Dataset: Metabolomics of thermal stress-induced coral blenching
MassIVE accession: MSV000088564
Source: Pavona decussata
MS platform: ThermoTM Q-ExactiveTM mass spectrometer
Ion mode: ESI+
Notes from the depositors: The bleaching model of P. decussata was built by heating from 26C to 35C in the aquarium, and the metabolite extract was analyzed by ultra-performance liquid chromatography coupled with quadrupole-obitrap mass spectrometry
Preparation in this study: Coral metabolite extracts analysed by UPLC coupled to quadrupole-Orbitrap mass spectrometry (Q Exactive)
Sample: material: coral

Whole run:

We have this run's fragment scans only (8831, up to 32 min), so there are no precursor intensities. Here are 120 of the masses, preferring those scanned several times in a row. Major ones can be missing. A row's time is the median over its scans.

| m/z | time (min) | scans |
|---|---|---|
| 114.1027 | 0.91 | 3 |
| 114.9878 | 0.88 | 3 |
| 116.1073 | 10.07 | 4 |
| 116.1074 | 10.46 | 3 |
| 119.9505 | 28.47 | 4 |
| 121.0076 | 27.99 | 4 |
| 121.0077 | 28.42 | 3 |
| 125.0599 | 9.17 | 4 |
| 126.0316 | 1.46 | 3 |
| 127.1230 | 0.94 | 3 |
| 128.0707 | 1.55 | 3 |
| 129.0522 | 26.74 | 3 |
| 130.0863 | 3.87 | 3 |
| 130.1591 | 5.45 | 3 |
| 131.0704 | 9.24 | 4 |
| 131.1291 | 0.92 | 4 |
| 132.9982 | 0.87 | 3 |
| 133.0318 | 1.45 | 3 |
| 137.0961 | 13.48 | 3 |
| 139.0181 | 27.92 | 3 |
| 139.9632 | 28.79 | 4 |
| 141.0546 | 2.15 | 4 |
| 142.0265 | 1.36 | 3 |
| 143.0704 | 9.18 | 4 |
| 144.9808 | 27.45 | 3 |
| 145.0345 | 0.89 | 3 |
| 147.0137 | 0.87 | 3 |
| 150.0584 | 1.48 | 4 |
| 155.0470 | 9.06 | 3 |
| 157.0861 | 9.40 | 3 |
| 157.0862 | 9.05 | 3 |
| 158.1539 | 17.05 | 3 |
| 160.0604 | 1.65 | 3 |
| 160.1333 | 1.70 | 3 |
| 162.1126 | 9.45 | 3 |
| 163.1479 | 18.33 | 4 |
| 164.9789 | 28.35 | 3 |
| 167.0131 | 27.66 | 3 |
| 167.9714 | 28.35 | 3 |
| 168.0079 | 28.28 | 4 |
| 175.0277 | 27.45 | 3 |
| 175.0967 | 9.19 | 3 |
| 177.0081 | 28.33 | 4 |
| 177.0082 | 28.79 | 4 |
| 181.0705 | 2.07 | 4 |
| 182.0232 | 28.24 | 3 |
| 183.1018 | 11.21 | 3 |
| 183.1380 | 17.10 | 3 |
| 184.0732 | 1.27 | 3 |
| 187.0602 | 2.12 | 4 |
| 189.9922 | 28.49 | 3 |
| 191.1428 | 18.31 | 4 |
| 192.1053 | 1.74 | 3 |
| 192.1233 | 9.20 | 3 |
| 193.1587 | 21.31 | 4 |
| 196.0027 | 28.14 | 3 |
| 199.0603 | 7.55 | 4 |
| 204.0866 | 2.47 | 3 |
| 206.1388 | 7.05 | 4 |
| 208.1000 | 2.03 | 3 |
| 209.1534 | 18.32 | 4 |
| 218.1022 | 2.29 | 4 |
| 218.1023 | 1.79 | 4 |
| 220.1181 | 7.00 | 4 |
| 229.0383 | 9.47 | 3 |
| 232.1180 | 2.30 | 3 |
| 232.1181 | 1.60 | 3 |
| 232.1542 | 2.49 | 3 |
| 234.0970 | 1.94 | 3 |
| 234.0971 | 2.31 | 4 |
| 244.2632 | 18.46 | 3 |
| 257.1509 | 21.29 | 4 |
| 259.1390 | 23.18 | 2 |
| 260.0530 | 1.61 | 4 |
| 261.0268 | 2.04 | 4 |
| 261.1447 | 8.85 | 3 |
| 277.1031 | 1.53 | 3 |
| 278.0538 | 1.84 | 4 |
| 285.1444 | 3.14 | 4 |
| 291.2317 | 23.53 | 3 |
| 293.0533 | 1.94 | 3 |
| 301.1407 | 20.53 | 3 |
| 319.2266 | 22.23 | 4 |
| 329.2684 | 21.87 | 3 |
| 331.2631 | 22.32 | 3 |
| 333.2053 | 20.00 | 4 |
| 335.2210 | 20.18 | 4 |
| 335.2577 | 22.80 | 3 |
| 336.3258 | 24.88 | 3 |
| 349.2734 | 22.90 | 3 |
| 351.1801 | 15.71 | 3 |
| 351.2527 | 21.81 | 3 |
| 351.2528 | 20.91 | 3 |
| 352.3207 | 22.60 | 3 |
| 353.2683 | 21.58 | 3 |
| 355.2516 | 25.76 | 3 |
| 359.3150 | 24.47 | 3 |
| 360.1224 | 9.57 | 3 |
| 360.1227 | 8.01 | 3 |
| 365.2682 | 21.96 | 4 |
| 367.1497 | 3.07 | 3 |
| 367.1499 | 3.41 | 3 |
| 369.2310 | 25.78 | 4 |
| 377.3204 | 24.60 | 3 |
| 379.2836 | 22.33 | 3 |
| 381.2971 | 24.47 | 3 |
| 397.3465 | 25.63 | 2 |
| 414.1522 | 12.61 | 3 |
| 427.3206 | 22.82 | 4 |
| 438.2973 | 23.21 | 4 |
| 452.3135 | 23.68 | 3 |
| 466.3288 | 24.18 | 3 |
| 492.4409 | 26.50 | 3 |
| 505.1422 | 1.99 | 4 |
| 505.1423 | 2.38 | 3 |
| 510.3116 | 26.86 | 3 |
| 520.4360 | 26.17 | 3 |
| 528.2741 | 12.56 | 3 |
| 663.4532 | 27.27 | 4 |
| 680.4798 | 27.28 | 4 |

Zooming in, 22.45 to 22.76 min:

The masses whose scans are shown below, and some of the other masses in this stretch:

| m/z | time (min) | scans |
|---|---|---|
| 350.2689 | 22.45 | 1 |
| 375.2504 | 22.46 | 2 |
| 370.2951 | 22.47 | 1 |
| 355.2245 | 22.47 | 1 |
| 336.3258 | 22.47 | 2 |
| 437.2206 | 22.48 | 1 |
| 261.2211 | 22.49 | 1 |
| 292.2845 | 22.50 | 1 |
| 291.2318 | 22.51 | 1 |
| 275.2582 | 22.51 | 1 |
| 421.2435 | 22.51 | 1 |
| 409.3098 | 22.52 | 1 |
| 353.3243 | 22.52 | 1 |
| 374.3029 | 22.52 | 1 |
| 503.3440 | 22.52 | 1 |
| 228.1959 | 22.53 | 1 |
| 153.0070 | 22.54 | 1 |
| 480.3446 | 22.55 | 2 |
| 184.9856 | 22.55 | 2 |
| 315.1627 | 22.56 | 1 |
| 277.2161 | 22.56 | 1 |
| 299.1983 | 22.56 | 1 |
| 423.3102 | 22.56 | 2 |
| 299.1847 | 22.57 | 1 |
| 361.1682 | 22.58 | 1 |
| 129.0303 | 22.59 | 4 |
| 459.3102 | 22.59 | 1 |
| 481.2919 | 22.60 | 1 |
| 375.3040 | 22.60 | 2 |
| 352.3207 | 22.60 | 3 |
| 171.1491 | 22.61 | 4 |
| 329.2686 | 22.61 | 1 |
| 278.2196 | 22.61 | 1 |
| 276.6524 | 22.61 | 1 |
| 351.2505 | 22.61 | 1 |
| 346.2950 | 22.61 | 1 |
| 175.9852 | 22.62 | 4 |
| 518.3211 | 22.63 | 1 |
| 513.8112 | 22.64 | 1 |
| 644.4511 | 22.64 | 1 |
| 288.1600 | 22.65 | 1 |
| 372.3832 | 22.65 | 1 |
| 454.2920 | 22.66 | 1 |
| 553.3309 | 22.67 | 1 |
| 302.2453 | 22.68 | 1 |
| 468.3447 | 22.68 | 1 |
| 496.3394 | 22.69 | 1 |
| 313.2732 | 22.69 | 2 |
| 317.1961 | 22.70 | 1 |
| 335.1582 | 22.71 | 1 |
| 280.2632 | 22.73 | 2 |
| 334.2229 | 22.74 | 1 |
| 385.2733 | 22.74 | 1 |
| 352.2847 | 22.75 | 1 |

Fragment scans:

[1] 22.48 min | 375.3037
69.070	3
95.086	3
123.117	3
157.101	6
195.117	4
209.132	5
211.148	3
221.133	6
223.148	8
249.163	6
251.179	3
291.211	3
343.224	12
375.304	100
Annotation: Ion formula probably C28H39+. This ion alone may not settle the call.

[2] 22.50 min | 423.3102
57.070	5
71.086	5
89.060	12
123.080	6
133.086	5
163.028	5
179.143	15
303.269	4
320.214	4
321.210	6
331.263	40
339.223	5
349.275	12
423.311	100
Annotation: Ion formula probably C25H43O5+.

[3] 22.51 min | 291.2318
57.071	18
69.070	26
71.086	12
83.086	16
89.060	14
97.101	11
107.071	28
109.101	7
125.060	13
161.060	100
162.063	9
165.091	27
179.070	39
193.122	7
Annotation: Ion formula probably C19H31O2+.

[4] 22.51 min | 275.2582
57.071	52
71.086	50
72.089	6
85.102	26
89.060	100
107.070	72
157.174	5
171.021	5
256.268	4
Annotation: Likely 2-(2-dodecoxyethoxy)ethanol, CCCCCCCCCCCCOCCOCCO or a close isomer (C16H34O3, [M+H]+).

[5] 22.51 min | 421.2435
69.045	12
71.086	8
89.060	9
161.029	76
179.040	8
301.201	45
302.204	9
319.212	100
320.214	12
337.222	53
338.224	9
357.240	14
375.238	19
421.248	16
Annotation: Losses from the precursor: CH2O2 to 375.238. Fragments with one fitting formula: 89.060 C4H9O2+, 71.086 C5H11+, 69.045 C3H5N2+. No confident formula. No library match.

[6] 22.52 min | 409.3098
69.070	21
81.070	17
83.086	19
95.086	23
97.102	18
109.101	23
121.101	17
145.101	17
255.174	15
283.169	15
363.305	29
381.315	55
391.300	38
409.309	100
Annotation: Ion formula C28H41O2+; adduct and structure open.

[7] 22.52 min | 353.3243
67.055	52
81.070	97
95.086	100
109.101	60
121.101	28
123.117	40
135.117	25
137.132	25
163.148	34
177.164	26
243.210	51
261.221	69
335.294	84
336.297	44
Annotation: Losses from the precursor: NH3 to 336.297. Ion formula probably C22H42NO2+. The selected precursor is its M+1 isotope peak.

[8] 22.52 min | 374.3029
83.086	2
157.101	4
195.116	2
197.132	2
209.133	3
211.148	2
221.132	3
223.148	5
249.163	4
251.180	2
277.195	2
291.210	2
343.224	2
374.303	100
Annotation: Ion formula probably C22H41NNaO2+. This ion alone may not settle the call.

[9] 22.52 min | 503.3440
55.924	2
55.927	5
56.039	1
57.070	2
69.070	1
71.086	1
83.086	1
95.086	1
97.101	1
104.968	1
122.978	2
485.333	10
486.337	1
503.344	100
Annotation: Losses from the precursor: H2O to 485.333. Fragments with one fitting formula: 97.101 C7H13+, 83.086 C6H11+, 71.086 C5H11+, 69.070 C5H9+, 57.070 C4H9+. No confident formula. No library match.

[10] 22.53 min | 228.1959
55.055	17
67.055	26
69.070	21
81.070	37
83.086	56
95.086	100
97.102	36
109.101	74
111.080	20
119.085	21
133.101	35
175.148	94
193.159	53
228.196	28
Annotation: Ion formula C13H26NO2+; adduct and structure open. Likely class: Fatty Acyls.

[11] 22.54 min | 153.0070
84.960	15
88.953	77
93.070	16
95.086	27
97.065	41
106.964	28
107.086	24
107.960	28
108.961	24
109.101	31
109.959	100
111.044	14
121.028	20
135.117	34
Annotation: No confident formula. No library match.

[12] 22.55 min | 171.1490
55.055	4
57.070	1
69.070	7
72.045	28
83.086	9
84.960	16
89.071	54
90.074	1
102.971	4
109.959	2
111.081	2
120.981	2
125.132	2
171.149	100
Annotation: Tentatively 3-Cyclohexyl-1,1-dimethylurea, CN(C)C(=O)NC1CCCCC1 (C9H18N2O, [M+H]+).
Candidates for C9H18N2O [M+H]+, with the chance of each:
- 3-Cyclohexyl-1,1-dimethylurea, CN(C)C(=O)NC1CCCCC1 0.62
- something else 0.38

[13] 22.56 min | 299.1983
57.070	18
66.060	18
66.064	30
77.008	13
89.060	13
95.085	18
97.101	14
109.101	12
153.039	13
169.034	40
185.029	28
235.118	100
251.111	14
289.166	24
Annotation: Fragments with one fitting formula: 109.101 C8H13+, 97.101 C7H13+, 95.085 C7H11+, 89.060 C4H9O2+, 57.070 C4H9+. No confident formula. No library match.

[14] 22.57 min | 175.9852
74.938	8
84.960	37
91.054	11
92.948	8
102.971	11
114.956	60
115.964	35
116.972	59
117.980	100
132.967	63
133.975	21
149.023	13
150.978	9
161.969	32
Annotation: Likely inorganic or metal-containing ion.

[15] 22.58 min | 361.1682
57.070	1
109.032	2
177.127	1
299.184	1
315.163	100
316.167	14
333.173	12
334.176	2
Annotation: Losses from the precursor: CO to 333.173, CH2O2 to 315.163. Tentative formulas, best first: C20H26ClN2O2+, score 0.26; C17H29O6S+, score 0.23. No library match.

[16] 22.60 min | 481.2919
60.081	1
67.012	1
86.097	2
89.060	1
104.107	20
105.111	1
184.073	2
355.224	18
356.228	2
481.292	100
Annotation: Ion formula C28H42NaO5+; adduct and structure open. This ion alone may not settle the call.

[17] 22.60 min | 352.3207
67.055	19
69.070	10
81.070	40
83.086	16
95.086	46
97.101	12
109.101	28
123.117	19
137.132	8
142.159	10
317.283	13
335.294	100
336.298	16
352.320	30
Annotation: Losses from the precursor: NH3 to 335.294, H2O + NH3 to 317.283. Tentatively the lipid FA 22:3 (C22H38O2, [M+NH4]+).

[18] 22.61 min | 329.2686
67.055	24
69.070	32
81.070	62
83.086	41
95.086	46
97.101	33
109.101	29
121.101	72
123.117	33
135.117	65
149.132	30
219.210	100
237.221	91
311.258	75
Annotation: Losses from the precursor: H2O to 311.258. Probably MG 16:1, C19H36O4, as [M+H]+.

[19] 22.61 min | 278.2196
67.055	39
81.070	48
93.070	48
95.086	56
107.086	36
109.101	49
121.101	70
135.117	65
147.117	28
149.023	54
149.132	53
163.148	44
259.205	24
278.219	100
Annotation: Fragments with one fitting formula: 109.101 C8H13+, 95.086 C7H11+, 81.070 C6H9+, 67.055 C5H7+. No confident formula. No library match.

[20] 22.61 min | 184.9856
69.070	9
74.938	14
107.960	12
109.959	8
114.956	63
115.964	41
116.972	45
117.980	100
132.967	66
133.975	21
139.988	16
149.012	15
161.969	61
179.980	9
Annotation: Likely inorganic or metal-containing ion.

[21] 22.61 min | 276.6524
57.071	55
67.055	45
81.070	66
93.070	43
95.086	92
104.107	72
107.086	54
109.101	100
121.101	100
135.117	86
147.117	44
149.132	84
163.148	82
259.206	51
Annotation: Fragments with one fitting formula: 67.055 C5H7+, 57.071 C4H9+. No confident formula. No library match.

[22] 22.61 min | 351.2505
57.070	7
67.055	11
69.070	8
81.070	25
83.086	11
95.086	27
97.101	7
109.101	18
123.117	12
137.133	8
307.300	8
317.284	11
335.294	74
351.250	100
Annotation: Comes out with scan 18, and the two masses fit one molecule, C19H36O4, as [M+H]+ there and [M+Na]+ here. That would make the ion C19H36NaO4+.

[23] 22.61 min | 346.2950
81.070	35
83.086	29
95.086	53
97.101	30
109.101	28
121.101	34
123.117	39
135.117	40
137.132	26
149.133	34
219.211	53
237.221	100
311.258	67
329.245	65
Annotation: Comes out with scan 18, and together they fit one molecule, C19H36O4, as [M+H]+ there and [M+NH4]+ here. That would make the ion C19H40NO4+.

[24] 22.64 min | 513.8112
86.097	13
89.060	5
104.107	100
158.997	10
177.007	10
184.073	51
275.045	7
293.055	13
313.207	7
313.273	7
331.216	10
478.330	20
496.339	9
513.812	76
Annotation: Fragments with one fitting formula: 104.107 C5H14NO+, 89.060 C4H9O2+, 86.097 C5H12N+. No confident formula. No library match.

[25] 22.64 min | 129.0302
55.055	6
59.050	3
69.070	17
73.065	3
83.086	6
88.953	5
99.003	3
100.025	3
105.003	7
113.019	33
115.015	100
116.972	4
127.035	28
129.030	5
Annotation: No confident formula. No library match.

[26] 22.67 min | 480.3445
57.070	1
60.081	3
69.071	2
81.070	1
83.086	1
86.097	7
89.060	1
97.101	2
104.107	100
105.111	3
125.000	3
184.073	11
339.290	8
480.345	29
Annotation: C24H51NO6P+; most likely C24H50NO6P as [M+H]+. No structure assigned.

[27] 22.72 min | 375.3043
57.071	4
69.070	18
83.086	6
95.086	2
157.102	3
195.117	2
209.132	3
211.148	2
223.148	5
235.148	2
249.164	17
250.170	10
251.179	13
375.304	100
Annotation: Ion formula C28H39+; adduct and structure open.

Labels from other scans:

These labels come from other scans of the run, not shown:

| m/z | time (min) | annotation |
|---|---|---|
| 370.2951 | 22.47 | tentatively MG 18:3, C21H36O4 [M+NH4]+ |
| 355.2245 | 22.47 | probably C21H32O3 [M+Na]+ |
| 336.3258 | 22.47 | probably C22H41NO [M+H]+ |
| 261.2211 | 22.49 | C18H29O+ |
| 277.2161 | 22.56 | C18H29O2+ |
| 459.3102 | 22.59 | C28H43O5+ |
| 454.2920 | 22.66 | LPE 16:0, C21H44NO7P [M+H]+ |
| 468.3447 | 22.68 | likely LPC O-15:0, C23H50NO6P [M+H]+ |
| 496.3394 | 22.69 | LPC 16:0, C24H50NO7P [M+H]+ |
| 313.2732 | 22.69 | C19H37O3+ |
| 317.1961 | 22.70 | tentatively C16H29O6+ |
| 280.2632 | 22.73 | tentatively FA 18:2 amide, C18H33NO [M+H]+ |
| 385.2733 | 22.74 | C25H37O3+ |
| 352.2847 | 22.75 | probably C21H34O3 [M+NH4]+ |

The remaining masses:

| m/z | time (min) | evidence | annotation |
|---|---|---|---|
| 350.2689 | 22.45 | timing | probably [M+NH4]+ of the molecule that gives 355.2245 (C21H32O3) |
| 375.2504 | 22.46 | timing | probably [M+Na]+ of the molecule that gives 370.2951 (tentatively MG 18:3) |
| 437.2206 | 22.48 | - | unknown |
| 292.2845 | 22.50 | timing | probably [M+NH4]+ of the molecule that gives 275.2582 (likely 2-(2-dodecoxyethoxy)ethanol or an isomer), usually a lab contaminant |
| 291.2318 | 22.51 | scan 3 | tentatively C19H31O2+ |
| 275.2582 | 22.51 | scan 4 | likely 2-(2-dodecoxyethoxy)ethanol or an isomer, C16H34O3 [M+H]+, usually a lab contaminant |
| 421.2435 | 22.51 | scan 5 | unknown |
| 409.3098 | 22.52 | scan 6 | C28H41O2+ |
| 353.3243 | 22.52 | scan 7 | perhaps an isotope peak of C22H42NO2+ |
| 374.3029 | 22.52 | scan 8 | tentatively C22H41NNaO2+ |
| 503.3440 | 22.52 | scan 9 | unknown |
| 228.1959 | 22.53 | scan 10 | C13H26NO2+ |
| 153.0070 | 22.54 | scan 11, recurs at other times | unknown (perhaps background, or a peak's tail) |
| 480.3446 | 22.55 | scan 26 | probably C24H50NO6P [M+H]+ |
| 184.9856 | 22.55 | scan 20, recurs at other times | probably an inorganic or metal-containing ion (perhaps background, or a peak's tail) |
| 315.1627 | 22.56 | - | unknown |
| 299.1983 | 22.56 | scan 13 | unknown |
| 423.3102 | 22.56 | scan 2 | tentatively C25H43O5+ |
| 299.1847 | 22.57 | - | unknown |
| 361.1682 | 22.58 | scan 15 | unknown |
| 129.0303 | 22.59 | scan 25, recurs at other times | unknown (perhaps background, or a peak's tail) |
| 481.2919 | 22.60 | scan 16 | probably C28H42NaO5+ |
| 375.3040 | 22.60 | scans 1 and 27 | tentatively C28H39+ |
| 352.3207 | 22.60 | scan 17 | tentatively FA 22:3, C22H38O2 [M+NH4]+ |
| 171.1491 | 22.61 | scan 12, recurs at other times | tentatively 3-Cyclohexyl-1,1-dimethylurea, C9H18N2O [M+H]+ (perhaps background, or a peak's tail) |
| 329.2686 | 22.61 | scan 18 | likely MG 16:1, C19H36O4 [M+H]+ |
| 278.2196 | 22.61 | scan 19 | unknown |
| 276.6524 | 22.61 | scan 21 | unknown |
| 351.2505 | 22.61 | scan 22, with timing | probably [M+Na]+ of the molecule that gives 329.2686 (likely MG 16:1) |
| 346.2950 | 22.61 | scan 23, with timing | probably [M+NH4]+ of the molecule that gives 329.2686 (likely MG 16:1) |
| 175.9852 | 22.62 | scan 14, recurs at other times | probably an inorganic or metal-containing ion (perhaps background, or a peak's tail) |
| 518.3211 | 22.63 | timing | probably [M+Na]+ of the molecule that gives 496.3394 (LPC 16:0) |
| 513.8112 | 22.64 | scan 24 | unknown |
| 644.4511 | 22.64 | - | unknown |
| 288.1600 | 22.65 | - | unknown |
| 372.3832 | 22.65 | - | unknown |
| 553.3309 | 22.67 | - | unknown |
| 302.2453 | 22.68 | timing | probably [M+Na]+ of the molecule that gives 280.2632 (tentatively FA 18:2 amide) |
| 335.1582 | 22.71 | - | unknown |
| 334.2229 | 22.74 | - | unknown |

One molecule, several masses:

- At 22.47 min, 2 masses probably come from one molecule, tentatively MG 18:3 (C21H36O4): 370.2951 [M+NH4]+ and 375.2504 [M+Na]+.
- At 22.47 min, 2 masses probably come from one molecule, C21H32O3: 355.2245 [M+Na]+ and 350.2689 [M+NH4]+.
- At 22.51 min, 2 masses probably come from one molecule, likely 2-(2-dodecoxyethoxy)ethanol or an isomer (C16H34O3), usually a lab contaminant: 275.2582 [M+H]+ and 292.2845 [M+NH4]+.
- At 22.61 min, 3 masses probably come from one molecule, likely MG 16:1 (C19H36O4): 329.2686 [M+H]+, 351.2505 [M+Na]+ and 346.2950 [M+NH4]+.
- At 22.69 min, 2 masses probably come from one molecule, LPC 16:0 (C24H50NO7P): 496.3394 [M+H]+ and 518.3211 [M+Na]+.
- At 22.73 min, 2 masses probably come from one molecule, tentatively FA 18:2 amide (C18H33NO): 280.2632 [M+H]+ and 302.2453 [M+Na]+.